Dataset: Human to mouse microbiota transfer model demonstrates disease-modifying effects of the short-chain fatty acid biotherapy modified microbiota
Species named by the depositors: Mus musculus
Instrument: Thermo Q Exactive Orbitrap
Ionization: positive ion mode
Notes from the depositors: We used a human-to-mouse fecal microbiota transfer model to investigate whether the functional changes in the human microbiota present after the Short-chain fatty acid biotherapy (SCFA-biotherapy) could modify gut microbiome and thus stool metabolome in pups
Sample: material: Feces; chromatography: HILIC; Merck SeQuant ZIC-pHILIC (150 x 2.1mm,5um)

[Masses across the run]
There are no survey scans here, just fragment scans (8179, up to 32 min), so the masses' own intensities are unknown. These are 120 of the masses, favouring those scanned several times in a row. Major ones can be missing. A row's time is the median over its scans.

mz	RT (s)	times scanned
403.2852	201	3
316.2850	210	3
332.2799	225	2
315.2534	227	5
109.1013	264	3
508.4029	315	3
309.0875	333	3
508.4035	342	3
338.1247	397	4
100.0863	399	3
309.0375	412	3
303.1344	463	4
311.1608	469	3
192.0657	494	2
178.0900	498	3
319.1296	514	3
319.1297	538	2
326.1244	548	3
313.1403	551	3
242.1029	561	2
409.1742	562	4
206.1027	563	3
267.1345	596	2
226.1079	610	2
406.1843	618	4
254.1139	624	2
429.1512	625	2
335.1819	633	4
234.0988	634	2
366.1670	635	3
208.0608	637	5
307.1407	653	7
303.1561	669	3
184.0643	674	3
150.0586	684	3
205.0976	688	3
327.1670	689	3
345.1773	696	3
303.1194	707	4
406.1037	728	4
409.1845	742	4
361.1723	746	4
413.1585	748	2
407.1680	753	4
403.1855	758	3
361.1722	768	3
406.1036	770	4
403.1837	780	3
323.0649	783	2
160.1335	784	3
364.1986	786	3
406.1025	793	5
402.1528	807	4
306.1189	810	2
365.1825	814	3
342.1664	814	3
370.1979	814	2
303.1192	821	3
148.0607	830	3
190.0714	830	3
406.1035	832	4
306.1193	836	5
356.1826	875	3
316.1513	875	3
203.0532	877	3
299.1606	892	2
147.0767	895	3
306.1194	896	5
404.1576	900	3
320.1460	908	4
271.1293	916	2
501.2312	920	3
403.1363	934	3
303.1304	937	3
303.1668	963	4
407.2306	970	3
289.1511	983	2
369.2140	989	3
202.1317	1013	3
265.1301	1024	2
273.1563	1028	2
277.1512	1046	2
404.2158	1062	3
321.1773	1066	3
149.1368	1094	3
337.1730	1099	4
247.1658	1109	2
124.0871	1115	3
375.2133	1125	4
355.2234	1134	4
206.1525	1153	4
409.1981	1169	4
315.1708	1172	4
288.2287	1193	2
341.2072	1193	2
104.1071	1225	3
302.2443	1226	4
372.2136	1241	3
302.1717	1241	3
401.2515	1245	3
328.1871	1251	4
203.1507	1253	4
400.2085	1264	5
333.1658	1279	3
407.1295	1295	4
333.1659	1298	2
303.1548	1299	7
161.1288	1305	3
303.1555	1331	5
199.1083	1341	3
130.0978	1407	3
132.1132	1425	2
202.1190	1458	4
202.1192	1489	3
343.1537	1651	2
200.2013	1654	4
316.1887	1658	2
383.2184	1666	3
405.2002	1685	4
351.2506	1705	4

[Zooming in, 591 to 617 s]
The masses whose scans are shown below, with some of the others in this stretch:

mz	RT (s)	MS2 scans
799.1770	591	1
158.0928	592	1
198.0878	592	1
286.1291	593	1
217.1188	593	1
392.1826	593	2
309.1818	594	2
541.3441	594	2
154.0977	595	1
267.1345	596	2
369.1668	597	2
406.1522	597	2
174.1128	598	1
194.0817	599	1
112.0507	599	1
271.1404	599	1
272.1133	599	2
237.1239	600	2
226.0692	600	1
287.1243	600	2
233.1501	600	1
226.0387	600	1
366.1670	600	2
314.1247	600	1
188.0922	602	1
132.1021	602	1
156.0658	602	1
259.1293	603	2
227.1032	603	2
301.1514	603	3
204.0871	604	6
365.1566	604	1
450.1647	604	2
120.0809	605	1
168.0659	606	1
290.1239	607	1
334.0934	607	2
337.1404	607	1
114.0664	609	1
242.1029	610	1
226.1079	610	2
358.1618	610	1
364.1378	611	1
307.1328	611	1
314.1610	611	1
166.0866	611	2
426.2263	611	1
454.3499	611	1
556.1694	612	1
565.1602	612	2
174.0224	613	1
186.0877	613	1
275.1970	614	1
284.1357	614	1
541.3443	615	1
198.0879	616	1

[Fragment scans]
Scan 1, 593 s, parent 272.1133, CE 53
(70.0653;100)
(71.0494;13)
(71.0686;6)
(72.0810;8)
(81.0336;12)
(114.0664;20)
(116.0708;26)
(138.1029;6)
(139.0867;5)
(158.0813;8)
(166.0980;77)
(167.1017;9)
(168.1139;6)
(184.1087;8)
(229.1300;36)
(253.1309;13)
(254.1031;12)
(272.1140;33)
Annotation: Best ion formula, uncertain: C12H18NO6+. The call may need more than this one scan. The spectrum may be mixed.
Ranked candidates for C12H17NO6 [M+H]+:
O=C(O)c1ccccc1NCC(O)C(O)C(O)CO 43%
something else 57%
Peak formulas, by exact mass:
70.0653 = C4H8N+
71.0494 = C4H7O+
72.0810 = C4H10N+
81.0336 = C5H5O+ (C7H13NO5 lost)
116.0708 = C5H10NO2+ (C7H8O4 lost)
158.0813 = C7H12NO3+ (C5H6O3 lost)
254.1031 = C12H16NO5+ (H2O lost)
272.1140 = C12H18NO6+ (precursor)

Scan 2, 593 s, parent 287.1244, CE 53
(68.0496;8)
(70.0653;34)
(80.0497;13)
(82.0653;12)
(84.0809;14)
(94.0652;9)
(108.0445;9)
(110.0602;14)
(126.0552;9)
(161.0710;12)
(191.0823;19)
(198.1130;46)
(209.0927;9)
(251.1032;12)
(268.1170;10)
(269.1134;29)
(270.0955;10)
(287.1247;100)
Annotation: Best ion formula, uncertain: C12H19N2O6+.
Peak formulas, by exact mass:
68.0496 = C4H6N+
70.0653 = C4H8N+
80.0497 = C5H6N+
82.0653 = C5H8N+
84.0809 = C5H10N+
94.0652 = C6H8N+ (C6H11NO6 lost)
108.0445 = C6H6NO+ (C6H13NO5 lost)
110.0602 = C6H8NO+ (C6H11NO5 lost)
126.0552 = C6H8NO2+ (C6H11NO4 lost)
161.0710 = C9H9N2O+
191.0823 = C10H11N2O2+
198.1130 = C10H16NO3+ (C2H3NO3 lost)
209.0927 = C10H13N2O3+ (C2H6O3 lost)
251.1032 = C12H15N2O4+ (2 H2O lost)
269.1134 = C12H17N2O5+ (H2O lost)
287.1247 = C12H19N2O6+ (precursor)

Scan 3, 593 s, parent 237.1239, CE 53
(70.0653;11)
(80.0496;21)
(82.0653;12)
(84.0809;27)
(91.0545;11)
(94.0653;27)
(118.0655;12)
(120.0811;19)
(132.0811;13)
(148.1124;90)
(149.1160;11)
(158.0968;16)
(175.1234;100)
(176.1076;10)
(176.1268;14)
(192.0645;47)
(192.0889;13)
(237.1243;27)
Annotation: The ion is C12H17N2O3+.
Ranked candidates for C12H18N2O4 [M+H-H2O]+:
pyrraline, NC(CCCCn1c(C=O)ccc1CO)C(=O)O 15%
something else 85%
Peak formulas, by exact mass:
70.0653 = C4H8N+ (C8H9NO3 lost)
80.0496 = C5H6N+ (C7H11NO3 lost)
82.0653 = C5H8N+ (C7H9NO3 lost)
84.0809 = C5H10N+ (C7H7NO3 lost)
91.0545 = C7H7+ (C5H10N2O3 lost)
94.0653 = C6H8N+ (C6H9NO3 lost)
118.0655 = C8H8N+ (C4H9NO3 lost)
120.0811 = C8H10N+ (C4H7NO3 lost)
132.0811 = C9H10N+ (C3H7NO3 lost)
148.1124 = C10H14N+ (C2H3NO3 lost)
158.0968 = C11H12N+ (CH5NO3 lost)
175.1234 = C11H15N2+ (CH2O3 lost)
176.1076 = C11H14NO+ (CH3NO2 lost)
192.0889 = C10H12N2O2+•
237.1243 = C12H17N2O3+ (precursor)

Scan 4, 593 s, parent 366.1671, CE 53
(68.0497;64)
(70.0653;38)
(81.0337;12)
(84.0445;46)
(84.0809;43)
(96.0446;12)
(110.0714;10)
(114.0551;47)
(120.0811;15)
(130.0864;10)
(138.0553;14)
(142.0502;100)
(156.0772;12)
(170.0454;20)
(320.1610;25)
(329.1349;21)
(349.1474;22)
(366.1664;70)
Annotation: Losses from the precursor: CH2O2 to 320.1610. Fragments with one fitting formula: 170.0454 C7H8NO4+, 156.0772 C6H10N3O2+, 142.0502 C6H8NO3+, 138.0553 C7H8NO2+, 130.0864 C6H12NO2+, 120.0811 C8H10N+, 114.0551 C5H8NO2+, 110.0714 C5H8N3+, 96.0446 C5H6NO+, 84.0809 C5H10N+, 84.0445 C4H6NO+, 81.0337 C5H5O+, 70.0653 C4H8N+, 68.0497 C4H6N+.

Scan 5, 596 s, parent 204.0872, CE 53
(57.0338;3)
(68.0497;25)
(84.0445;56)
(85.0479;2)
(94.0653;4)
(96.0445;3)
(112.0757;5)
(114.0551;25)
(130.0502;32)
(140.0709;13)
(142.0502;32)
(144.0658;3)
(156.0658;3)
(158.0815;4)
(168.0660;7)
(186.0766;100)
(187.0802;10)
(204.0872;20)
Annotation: Tentatively 1-(2,3-dihydroxypropyl)-5-oxopyrrolidine-2-carboxylic acid, O=C(O)C1CCC(=O)N1CC(O)CO (C8H13NO5, [M+H]+). Class: Carboxylic acids and derivatives.
Ranked candidates for C8H13NO5 [M+H]+:
1-(2,3-dihydroxypropyl)-5-oxopyrrolidine-2-carboxylic acid, O=C(O)C1CCC(=O)N1CC(O)CO 51%
3-hydroxy-2-(4-hydroxy-2-oxopyrrolidin-1-yl)butanoic acid, CC(O)C(C(=O)O)N1CC(O)CC1=O 4%
O=C(O)CN1C(=O)CCC1C(O)CO (in silico) 3%
something else 42%
Peak formulas, by exact mass:
68.0497 = C4H6N+ (C4H8O5 lost)
84.0445 = C4H6NO+ (C4H8O4 lost)
94.0653 = C6H8N+ (C2H6O5 lost)
112.0757 = C6H10NO+ (C2H4O4 lost)
114.0551 = C5H8NO2+ (C3H6O3 lost)
130.0502 = C5H8NO3+ (C3H6O2 lost)
140.0709 = C7H10NO2+ (CH2O2 + H2O lost)
142.0502 = C6H8NO3+ (C2H6O2 lost)
168.0660 = C8H10NO3+ (2 H2O lost)
186.0766 = C8H12NO4+ (H2O lost)
204.0872 = C8H14NO5+ (precursor)

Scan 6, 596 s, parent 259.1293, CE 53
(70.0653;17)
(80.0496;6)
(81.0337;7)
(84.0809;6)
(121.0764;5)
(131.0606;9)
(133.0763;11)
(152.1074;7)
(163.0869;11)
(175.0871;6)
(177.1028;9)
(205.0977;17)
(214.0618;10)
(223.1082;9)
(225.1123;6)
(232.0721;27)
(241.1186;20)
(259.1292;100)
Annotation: Ion C11H19N2O5+, likely [M+H]+ of C11H18N2O5; structure open. Class: Diazines.
Ranked candidates for C11H18N2O5 [M+H]+:
4-[5-(2,3-dihydroxypropyl)pyrazin-2-yl]butane-1,2,3-triol, OCC(O)Cc1cnc(CC(O)C(O)CO)cn1 9%
4-[6-(2,3-dihydroxypropyl)pyrazin-2-yl]butane-1,2,3-triol, OCC(O)Cc1cncc(CC(O)C(O)CO)n1 8%
something else 83%
Peak formulas, by exact mass:
70.0653 = C4H8N+ (C7H11NO5 lost)
80.0496 = C5H6N+ (C6H13NO5 lost)
81.0337 = C5H5O+ (C6H14N2O4 lost)
84.0809 = C5H10N+ (C6H9NO5 lost)
121.0764 = C7H9N2+ (C4H10O5 lost)
131.0606 = C8H7N2+
133.0763 = C8H9N2+
152.1074 = C9H14NO+ (C2H5NO4 lost)
163.0869 = C9H11N2O+
175.0871 = C10H11N2O+
177.1028 = C10H13N2O+
205.0977 = C11H13N2O2+ (3 H2O lost)
223.1082 = C11H15N2O3+ (2 H2O lost)
241.1186 = C11H17N2O4+ (H2O lost)
259.1292 = C11H19N2O5+ (precursor)

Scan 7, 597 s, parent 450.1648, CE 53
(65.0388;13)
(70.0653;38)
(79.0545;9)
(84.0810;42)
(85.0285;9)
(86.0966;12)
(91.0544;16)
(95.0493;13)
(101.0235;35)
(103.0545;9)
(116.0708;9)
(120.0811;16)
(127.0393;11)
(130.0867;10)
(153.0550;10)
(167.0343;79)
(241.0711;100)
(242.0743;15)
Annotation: Fragments with one fitting formula: 153.0550 C8H9O3+, 130.0867 C6H12NO2+, 127.0393 C6H7O3+, 120.0811 C8H10N+, 116.0708 C5H10NO2+, 103.0545 C8H7+, 101.0235 C4H5O3+, 95.0493 C6H7O+, 91.0544 C7H7+, 86.0966 C5H12N+, 85.0285 C4H5O2+, 84.0810 C5H10N+, 79.0545 C6H7+, 70.0653 C4H8N+, 65.0388 C5H5+. Ranked ion formulas (unconfirmed): C17H29N3O9P+, score 0.20.

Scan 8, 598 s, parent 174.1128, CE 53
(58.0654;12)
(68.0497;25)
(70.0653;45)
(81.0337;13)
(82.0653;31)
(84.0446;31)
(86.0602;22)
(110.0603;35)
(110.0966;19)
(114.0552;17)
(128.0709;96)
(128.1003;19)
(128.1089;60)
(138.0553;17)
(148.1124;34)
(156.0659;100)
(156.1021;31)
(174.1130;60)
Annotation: Ion C8H16NO3+, likely [M+H]+ of C8H15NO3; structure open. The spectrum may be mixed.
Peak formulas, by exact mass:
58.0654 = C3H8N+ (C5H8O3 lost)
68.0497 = C4H6N+ (C4H10O3 lost)
70.0653 = C4H8N+ (C4H8O3 lost)
81.0337 = C5H5O+
82.0653 = C5H8N+ (C3H8O3 lost)
84.0446 = C4H6NO+ (C4H10O2 lost)
86.0602 = C4H8NO+ (C4H8O2 lost)
110.0603 = C6H8NO+
110.0966 = C7H12N+ (CH2O2 + H2O lost)
114.0552 = C5H8NO2+ (C3H8O lost)
128.0709 = C6H10NO2+ (C2H6O lost)
156.1021 = C8H14NO2+ (H2O lost)
174.1130 = C8H16NO3+ (precursor)

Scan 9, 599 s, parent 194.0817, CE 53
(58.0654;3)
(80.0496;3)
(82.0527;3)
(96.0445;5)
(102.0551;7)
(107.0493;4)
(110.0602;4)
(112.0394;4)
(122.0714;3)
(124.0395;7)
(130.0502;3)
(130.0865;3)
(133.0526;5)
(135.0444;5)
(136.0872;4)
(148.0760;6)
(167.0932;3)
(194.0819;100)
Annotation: Best ion formula, uncertain: C10H12NO3+.
Peak formulas, by exact mass:
58.0654 = C3H8N+ (C7H4O3 lost)
80.0496 = C5H6N+ (C5H6O3 lost)
96.0445 = C5H6NO+ (C5H6O2 lost)
102.0551 = C4H8NO2+ (C6H4O lost)
107.0493 = C7H7O+ (C3H5NO2 lost)
110.0602 = C6H8NO+ (C4H4O2 lost)
112.0394 = C5H6NO2+ (C5H6O lost)
124.0395 = C6H6NO2+ (C4H6O lost)
130.0502 = C5H8NO3+ (C5H4 lost)
133.0526 = C8H7NO+•
135.0444 = C8H7O2+ (C2H5NO lost)
148.0760 = C9H10NO+ (CH2O2 lost)
194.0819 = C10H12NO3+ (precursor)

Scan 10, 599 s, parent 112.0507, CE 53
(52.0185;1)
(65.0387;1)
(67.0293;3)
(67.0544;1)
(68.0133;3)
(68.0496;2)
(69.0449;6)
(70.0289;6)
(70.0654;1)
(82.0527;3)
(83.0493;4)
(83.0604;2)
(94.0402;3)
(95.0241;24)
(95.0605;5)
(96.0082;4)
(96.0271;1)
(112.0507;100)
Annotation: The ion is C4H6N3O+.
Peak formulas, by exact mass:
67.0293 = C3H3N2+ (CH3NO lost)
68.0133 = C3H2NO+ (CH4N2 lost)
69.0449 = C3H5N2+ (HNCO lost)
70.0289 = C3H4NO+ (CH2N2 lost)
94.0402 = C4H4N3+ (H2O lost)
95.0241 = C4H3N2O+ (NH3 lost)
112.0507 = C4H6N3O+ (precursor)

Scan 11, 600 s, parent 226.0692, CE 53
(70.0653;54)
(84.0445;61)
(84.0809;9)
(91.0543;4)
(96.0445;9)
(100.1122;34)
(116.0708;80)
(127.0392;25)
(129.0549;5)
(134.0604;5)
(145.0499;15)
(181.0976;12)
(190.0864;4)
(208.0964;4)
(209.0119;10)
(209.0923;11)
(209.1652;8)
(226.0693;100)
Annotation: Ion C8H13NNaO5+, likely [M+Na]+ of C8H13NO5; structure open. Class: Carboxylic acids and derivatives. This ion alone may not settle the call.
Peak formulas, by exact mass:
70.0653 = C4H8N+ (C4H5NaO5 lost)
84.0445 = C4H6NO+ (C4H7NaO4 lost)
84.0809 = C5H10N+ (C3H3NaO5 lost)
91.0543 = C7H7+
96.0445 = C5H6NO+ (C3H7NaO4 lost)
116.0708 = C5H10NO2+ (C3H3NaO3 lost)
127.0392 = C6H7O3+ (C2H6NNaO2 lost)
129.0549 = C6H9O3+ (C2H4NNaO2 lost)
134.0604 = C8H8NO+
145.0499 = C6H9O4+ (C2H4NNaO lost)
226.0693 = C8H13NNaO5+ (precursor)

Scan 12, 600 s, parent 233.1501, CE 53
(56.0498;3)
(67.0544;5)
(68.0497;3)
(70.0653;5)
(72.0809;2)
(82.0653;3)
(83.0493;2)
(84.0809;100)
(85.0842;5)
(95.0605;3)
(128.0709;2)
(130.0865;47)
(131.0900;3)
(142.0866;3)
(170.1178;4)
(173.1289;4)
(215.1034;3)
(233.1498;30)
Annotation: Ion C10H21N2O4+, likely [M+H]+ of C10H20N2O4; structure open.
Peak formulas, by exact mass:
67.0544 = C5H7+ (C5H14N2O4 lost)
70.0653 = C4H8N+ (C6H13NO4 lost)
84.0809 = C5H10N+ (C5H11NO4 lost)
130.0865 = C6H12NO2+ (C4H9NO2 lost)
233.1498 = C10H21N2O4+ (precursor)

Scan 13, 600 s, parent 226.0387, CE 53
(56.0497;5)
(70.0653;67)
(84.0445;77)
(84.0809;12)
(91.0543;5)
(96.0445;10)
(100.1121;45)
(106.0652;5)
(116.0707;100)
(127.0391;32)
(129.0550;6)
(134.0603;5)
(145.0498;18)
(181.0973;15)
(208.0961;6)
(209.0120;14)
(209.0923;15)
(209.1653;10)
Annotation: Best ion formula, uncertain: C6H12NO6S+. The spectrum may be mixed.
Peak formulas, by exact mass:
56.0497 = C3H6N+ (C3H6O6S lost)
70.0653 = C4H8N+ (C2H4O6S lost)
84.0445 = C4H6NO+ (C2H6O5S lost)
84.0809 = C5H10N+ (CH2O6S lost)
96.0445 = C5H6NO+
116.0707 = C5H10NO2+ (CH2O4S lost)
127.0391 = C6H7O3+
129.0550 = C6H9O3+ (H3NO3S lost)
145.0498 = C6H9O4+ (H3NO2S lost)
209.0120 = C6H9O6S+ (NH3 lost)

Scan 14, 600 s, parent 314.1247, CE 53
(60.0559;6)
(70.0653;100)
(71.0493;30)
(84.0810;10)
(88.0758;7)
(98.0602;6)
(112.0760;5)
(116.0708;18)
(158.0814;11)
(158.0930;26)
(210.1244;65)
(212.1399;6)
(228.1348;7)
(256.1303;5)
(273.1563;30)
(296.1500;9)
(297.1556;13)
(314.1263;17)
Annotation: Fragments with one fitting formula: 158.0930 C6H12N3O2+, 158.0814 C7H12NO3+, 116.0708 C5H10NO2+, 112.0760 C6H10NO+, 98.0602 C5H8NO+, 88.0758 C4H10NO+, 84.0810 C5H10N+, 71.0493 C4H7O+, 70.0653 C4H8N+. The spectrum may be mixed.

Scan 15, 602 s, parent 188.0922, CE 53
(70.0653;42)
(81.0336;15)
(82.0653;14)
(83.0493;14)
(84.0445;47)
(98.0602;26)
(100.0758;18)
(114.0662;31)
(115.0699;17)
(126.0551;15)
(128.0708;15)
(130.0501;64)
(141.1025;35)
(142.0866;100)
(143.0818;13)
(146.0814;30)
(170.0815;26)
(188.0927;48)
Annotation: Ion C8H14NO4+, likely [M+H]+ of C8H13NO4; structure open.
Peak formulas, by exact mass:
70.0653 = C4H8N+ (C4H6O4 lost)
81.0336 = C5H5O+ (C3H9NO3 lost)
82.0653 = C5H8N+ (C3H6O4 lost)
83.0493 = C5H7O+ (C3H7NO3 lost)
84.0445 = C4H6NO+ (C4H8O3 lost)
98.0602 = C5H8NO+ (C3H6O3 lost)
100.0758 = C5H10NO+ (C3H4O3 lost)
126.0551 = C6H8NO2+ (C2H6O2 lost)
128.0708 = C6H10NO2+ (C2H4O2 lost)
130.0501 = C5H8NO3+ (C3H6O lost)
142.0866 = C7H12NO2+ (CH2O2 lost)
146.0814 = C6H12NO3+ (C2H2O lost)
170.0815 = C8H12NO3+ (H2O lost)
188.0927 = C8H14NO4+ (precursor)

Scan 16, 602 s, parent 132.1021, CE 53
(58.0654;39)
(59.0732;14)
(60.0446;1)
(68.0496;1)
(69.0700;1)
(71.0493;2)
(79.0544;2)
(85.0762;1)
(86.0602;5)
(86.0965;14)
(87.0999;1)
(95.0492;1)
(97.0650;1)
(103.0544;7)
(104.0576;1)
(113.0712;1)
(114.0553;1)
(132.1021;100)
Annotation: The ion is C6H14NO2+. May be an in-source fragment.
Peak formulas, by exact mass:
58.0654 = C3H8N+ (C3H6O2 lost)
71.0493 = C4H7O+ (C2H7NO lost)
79.0544 = C6H7+ (2 H2O + NH3 lost)
86.0602 = C4H8NO+ (C2H6O lost)
86.0965 = C5H12N+ (CH2O2 lost)
132.1021 = C6H14NO2+ (precursor)

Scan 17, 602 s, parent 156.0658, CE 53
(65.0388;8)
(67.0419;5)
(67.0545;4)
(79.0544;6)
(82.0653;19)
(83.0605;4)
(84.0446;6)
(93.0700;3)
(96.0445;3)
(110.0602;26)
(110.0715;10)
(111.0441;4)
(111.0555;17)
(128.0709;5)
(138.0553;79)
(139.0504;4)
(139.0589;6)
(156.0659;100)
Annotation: The ion is C7H10NO3+.
Peak formulas, by exact mass:
65.0388 = C5H5+ (C2H5NO3 lost)
67.0545 = C5H7+ (C2H3NO3 lost)
79.0544 = C6H7+ (CH3NO3 lost)
82.0653 = C5H8N+ (C2H2O3 lost)
84.0446 = C4H6NO+ (C3H4O2 lost)
96.0445 = C5H6NO+ (C2H4O2 lost)
110.0602 = C6H8NO+ (CH2O2 lost)
111.0441 = C6H7O2+ (CH3NO lost)
128.0709 = C6H10NO2+ (CO lost)
138.0553 = C7H8NO2+ (H2O lost)
156.0659 = C7H10NO3+ (precursor)

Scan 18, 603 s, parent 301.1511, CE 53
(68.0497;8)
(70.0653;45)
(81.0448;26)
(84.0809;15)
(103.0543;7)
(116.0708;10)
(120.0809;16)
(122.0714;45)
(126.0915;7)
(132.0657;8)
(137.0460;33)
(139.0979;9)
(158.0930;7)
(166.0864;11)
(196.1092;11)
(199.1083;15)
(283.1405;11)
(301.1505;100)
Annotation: Ion C12H21N4O5+, likely [M+H]+ of C12H20N4O5; structure open. This scan alone may not settle the call.
Peak formulas, by exact mass:
68.0497 = C4H6N+
70.0653 = C4H8N+
81.0448 = C4H5N2+
84.0809 = C5H10N+
103.0543 = C8H7+ (C4H14N4O5 lost)
116.0708 = C5H10NO2+ (C7H11N3O3 lost)
120.0809 = C8H10N+ (C4H11N3O5 lost)
122.0714 = C6H8N3+ (C6H13NO5 lost)
126.0915 = C7H12NO+ (C5H9N3O4 lost)
132.0657 = C5H10NO3+ (C7H11N3O2 lost)
137.0460 = C5H5N4O+ (C7H16O4 lost)
139.0979 = C6H11N4+ (C6H10O5 lost)
158.0930 = C6H12N3O2+ (C6H9NO3 lost)
166.0864 = C9H12NO2+ (C3H9N3O3 lost)
196.1092 = C9H14N3O2+ (C3H7NO3 lost)
199.1083 = C9H15N2O3+ (C3H6N2O2 lost)
283.1405 = C12H19N4O4+ (H2O lost)
301.1505 = C12H21N4O5+ (precursor)

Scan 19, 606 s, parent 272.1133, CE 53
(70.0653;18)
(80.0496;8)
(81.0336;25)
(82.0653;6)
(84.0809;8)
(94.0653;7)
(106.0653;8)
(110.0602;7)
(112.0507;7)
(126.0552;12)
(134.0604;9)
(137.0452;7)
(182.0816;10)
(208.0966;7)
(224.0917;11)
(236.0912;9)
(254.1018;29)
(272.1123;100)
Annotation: The ion is C12H18NO6+.
Peak formulas, by exact mass:
70.0653 = C4H8N+
80.0496 = C5H6N+ (C7H12O6 lost)
81.0336 = C5H5O+ (C7H13NO5 lost)
82.0653 = C5H8N+ (C7H10O6 lost)
84.0809 = C5H10N+ (C7H8O6 lost)
94.0653 = C6H8N+ (C6H10O6 lost)
106.0653 = C7H8N+ (C5H10O6 lost)
110.0602 = C6H8NO+ (C6H10O5 lost)
126.0552 = C6H8NO2+ (C6H10O4 lost)
134.0604 = C8H8NO+ (C4H10O5 lost)
137.0452 = C4H9O5+ (C8H9NO lost)
182.0816 = C9H12NO3+ (C3H6O3 lost)
208.0966 = C11H14NO3+ (CH2O2 + H2O lost)
224.0917 = C11H14NO4+ (CH4O2 lost)
236.0912 = C12H14NO4+ (2 H2O lost)
254.1018 = C12H16NO5+ (H2O lost)
272.1123 = C12H18NO6+ (precursor)

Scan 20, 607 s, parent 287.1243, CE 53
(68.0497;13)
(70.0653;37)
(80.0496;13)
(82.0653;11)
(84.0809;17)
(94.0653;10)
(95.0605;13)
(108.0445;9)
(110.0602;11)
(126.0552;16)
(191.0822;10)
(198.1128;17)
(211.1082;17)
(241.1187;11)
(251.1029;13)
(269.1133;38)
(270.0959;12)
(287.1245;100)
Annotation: Best ion formula, uncertain: C12H19N2O6+.
Peak formulas, by exact mass:
68.0497 = C4H6N+
70.0653 = C4H8N+
80.0496 = C5H6N+
82.0653 = C5H8N+
84.0809 = C5H10N+
94.0653 = C6H8N+ (C6H11NO6 lost)
95.0605 = C5H7N2+ (C7H12O6 lost)
108.0445 = C6H6NO+ (C6H13NO5 lost)
110.0602 = C6H8NO+ (C6H11NO5 lost)
126.0552 = C6H8NO2+ (C6H11NO4 lost)
191.0822 = C10H11N2O2+
198.1128 = C10H16NO3+ (C2H3NO3 lost)
211.1082 = C10H15N2O3+ (C2H4O3 lost)
241.1187 = C11H17N2O4+ (CH2O2 lost)
251.1029 = C12H15N2O4+ (2 H2O lost)
269.1133 = C12H17N2O5+ (H2O lost)
287.1245 = C12H19N2O6+ (precursor)

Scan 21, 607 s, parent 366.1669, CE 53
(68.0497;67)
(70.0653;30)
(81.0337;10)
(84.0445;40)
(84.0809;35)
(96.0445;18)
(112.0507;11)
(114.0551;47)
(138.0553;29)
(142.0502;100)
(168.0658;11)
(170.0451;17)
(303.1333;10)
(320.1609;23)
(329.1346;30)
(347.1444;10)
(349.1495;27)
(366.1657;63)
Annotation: Best ion formula, uncertain: C17H24N3O6+. The call may need more than this one scan.
Peak formulas, by exact mass:
68.0497 = C4H6N+
70.0653 = C4H8N+
81.0337 = C5H5O+
84.0445 = C4H6NO+
84.0809 = C5H10N+
96.0445 = C5H6NO+
112.0507 = C4H6N3O+
114.0551 = C5H8NO2+
138.0553 = C7H8NO2+
142.0502 = C6H8NO3+
168.0658 = C8H10NO3+ (C9H14N2O3 lost)
170.0451 = C7H8NO4+ (C10H16N2O2 lost)
320.1609 = C16H22N3O4+ (CH2O2 lost)
366.1657 = C17H24N3O6+ (precursor)

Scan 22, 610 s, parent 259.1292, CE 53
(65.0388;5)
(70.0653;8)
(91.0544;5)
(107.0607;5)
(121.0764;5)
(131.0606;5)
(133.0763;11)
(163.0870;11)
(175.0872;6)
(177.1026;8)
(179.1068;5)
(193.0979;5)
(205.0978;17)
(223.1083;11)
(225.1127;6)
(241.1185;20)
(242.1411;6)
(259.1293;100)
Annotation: Ion C11H19N2O5+, likely [M+H]+ of C11H18N2O5; structure open.
Ranked candidates for C11H18N2O5 [M+H]+:
4-[5-(2,3-dihydroxypropyl)pyrazin-2-yl]butane-1,2,3-triol, OCC(O)Cc1cnc(CC(O)C(O)CO)cn1 9%
4-[6-(2,3-dihydroxypropyl)pyrazin-2-yl]butane-1,2,3-triol, OCC(O)Cc1cncc(CC(O)C(O)CO)n1 8%
something else 83%
Peak formulas, by exact mass:
65.0388 = C5H5+ (C6H14N2O5 lost)
70.0653 = C4H8N+ (C7H11NO5 lost)
91.0544 = C7H7+ (C4H12N2O5 lost)
107.0607 = C6H7N2+ (C5H12O5 lost)
121.0764 = C7H9N2+ (C4H10O5 lost)
131.0606 = C8H7N2+
133.0763 = C8H9N2+
163.0870 = C9H11N2O+
175.0872 = C10H11N2O+
177.1026 = C10H13N2O+
193.0979 = C10H13N2O2+
205.0978 = C11H13N2O2+ (3 H2O lost)
223.1083 = C11H15N2O3+ (2 H2O lost)
241.1185 = C11H17N2O4+ (H2O lost)
259.1293 = C11H19N2O5+ (precursor)

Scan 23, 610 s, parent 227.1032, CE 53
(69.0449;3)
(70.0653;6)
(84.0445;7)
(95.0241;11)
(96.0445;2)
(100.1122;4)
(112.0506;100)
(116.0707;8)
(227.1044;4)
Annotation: Ion C10H15N2O4+, likely [M+H]+ of C10H14N2O4; structure open.

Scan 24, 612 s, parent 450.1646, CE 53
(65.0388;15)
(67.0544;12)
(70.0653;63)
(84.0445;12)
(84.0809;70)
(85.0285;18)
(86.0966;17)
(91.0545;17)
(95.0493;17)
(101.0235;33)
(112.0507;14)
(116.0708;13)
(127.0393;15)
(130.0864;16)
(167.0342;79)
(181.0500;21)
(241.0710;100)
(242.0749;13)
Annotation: Fragments with one fitting formula: 130.0864 C6H12NO2+, 127.0393 C6H7O3+, 116.0708 C5H10NO2+, 112.0507 C4H6N3O+, 101.0235 C4H5O3+, 95.0493 C6H7O+, 91.0545 C7H7+, 86.0966 C5H12N+, 85.0285 C4H5O2+, 84.0809 C5H10N+, 84.0445 C4H6NO+, 70.0653 C4H8N+, 67.0544 C5H7+, 65.0388 C5H5+. Ranked ion formulas (unconfirmed): C17H29N3O9P+, score 0.19.

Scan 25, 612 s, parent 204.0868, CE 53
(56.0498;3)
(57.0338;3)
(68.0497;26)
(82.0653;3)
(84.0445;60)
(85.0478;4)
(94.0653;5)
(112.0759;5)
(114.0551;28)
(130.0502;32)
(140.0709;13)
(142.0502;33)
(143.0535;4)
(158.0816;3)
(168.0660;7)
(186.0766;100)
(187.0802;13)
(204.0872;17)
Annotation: Tentatively 1-(2,3-dihydroxypropyl)-5-oxopyrrolidine-2-carboxylic acid, O=C(O)C1CCC(=O)N1CC(O)CO (C8H13NO5, [M+H]+).
Ranked candidates for C8H13NO5 [M+H]+:
1-(2,3-dihydroxypropyl)-5-oxopyrrolidine-2-carboxylic acid, O=C(O)C1CCC(=O)N1CC(O)CO 51%
3-hydroxy-2-(4-hydroxy-2-oxopyrrolidin-1-yl)butanoic acid, CC(O)C(C(=O)O)N1CC(O)CC1=O 4%
O=C(O)CN1C(=O)CCC1C(O)CO (in silico) 3%
something else 42%
Peak formulas, by exact mass:
68.0497 = C4H6N+ (C4H8O5 lost)
84.0445 = C4H6NO+ (C4H8O4 lost)
94.0653 = C6H8N+ (C2H6O5 lost)
112.0759 = C6H10NO+ (C2H4O4 lost)
114.0551 = C5H8NO2+ (C3H6O3 lost)
130.0502 = C5H8NO3+ (C3H6O2 lost)
140.0709 = C7H10NO2+ (CH2O2 + H2O lost)
142.0502 = C6H8NO3+ (C2H6O2 lost)
168.0660 = C8H10NO3+ (2 H2O lost)
186.0766 = C8H12NO4+ (H2O lost)
204.0872 = C8H14NO5+ (precursor)

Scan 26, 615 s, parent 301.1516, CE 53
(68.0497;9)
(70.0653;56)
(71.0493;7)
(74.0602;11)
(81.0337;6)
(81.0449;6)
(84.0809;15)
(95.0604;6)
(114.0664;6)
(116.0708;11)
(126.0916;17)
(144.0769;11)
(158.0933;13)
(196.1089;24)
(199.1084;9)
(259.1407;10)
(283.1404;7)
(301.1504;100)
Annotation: Ion C12H21N4O5+, likely [M+H]+ of C12H20N4O5; structure open.
Peak formulas, by exact mass:
68.0497 = C4H6N+
70.0653 = C4H8N+
71.0493 = C4H7O+
74.0602 = C3H8NO+
81.0337 = C5H5O+
81.0449 = C4H5N2+
84.0809 = C5H10N+
95.0604 = C5H7N2+
114.0664 = C4H8N3O+ (C8H13NO4 lost)
116.0708 = C5H10NO2+ (C7H11N3O3 lost)
126.0916 = C7H12NO+ (C5H9N3O4 lost)
144.0769 = C5H10N3O2+ (C7H11NO3 lost)
158.0933 = C6H12N3O2+ (C6H9NO3 lost)
196.1089 = C9H14N3O2+ (C3H7NO3 lost)
199.1084 = C9H15N2O3+ (C3H6N2O2 lost)
259.1407 = C10H19N4O4+ (C2H2O lost)
283.1404 = C12H19N4O4+ (H2O lost)
301.1504 = C12H21N4O5+ (precursor)

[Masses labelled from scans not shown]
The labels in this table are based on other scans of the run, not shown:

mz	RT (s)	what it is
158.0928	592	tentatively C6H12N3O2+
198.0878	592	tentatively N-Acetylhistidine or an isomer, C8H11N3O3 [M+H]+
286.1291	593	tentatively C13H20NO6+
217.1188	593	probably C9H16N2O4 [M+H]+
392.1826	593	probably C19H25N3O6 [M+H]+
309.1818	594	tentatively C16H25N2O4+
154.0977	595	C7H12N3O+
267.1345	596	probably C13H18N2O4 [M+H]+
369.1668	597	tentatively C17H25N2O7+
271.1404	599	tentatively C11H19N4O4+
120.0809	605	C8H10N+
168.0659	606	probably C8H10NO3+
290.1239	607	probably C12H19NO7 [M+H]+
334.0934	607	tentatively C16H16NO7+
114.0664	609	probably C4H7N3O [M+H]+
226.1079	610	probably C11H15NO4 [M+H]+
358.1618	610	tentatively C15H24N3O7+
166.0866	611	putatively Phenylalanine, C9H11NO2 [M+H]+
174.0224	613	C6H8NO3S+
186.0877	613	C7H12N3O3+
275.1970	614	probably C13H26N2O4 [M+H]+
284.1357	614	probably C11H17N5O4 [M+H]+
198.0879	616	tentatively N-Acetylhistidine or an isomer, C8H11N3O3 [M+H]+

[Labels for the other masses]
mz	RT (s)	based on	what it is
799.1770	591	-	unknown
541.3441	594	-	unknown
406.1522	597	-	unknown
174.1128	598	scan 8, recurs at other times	probably C8H15NO3 [M+H]+ (the spectrum may be mixed) (perhaps background, or a peak's tail)
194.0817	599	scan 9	tentatively C10H12NO3+
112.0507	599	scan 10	C4H6N3O+
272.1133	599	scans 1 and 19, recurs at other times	tentatively C12H18NO6+ (the spectrum may be mixed) (perhaps background, or a peak's tail)
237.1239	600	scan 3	C12H17N2O3+
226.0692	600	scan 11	probably C8H13NO5 [M+Na]+
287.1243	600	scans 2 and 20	tentatively C12H19N2O6+
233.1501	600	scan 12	probably C10H20N2O4 [M+H]+
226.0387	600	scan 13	tentatively C6H12NO6S+ (the spectrum may be mixed)
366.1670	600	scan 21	tentatively C17H24N3O6+
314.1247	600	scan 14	unknown
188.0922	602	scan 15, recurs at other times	probably C8H13NO4 [M+H]+ (perhaps background, or a peak's tail)
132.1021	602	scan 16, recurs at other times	C6H14NO2+ (perhaps background, or a peak's tail)
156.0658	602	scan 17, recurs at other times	C7H10NO3+ (perhaps background, or a peak's tail)
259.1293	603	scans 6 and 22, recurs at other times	probably C11H18N2O5 [M+H]+ (perhaps background, or a peak's tail)
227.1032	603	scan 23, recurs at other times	probably C10H14N2O4 [M+H]+ (perhaps background, or a peak's tail)
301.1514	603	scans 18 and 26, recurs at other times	probably C12H20N4O5 [M+H]+ (perhaps background, or a peak's tail)
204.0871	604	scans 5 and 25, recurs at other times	tentatively 1-(2,3-dihydroxypropyl)-5-oxopyrrolidine-2-carboxylic acid, C8H13NO5 [M+H]+ (perhaps background, or a peak's tail)
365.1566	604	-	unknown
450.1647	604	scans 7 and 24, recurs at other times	unknown (perhaps background, or a peak's tail)
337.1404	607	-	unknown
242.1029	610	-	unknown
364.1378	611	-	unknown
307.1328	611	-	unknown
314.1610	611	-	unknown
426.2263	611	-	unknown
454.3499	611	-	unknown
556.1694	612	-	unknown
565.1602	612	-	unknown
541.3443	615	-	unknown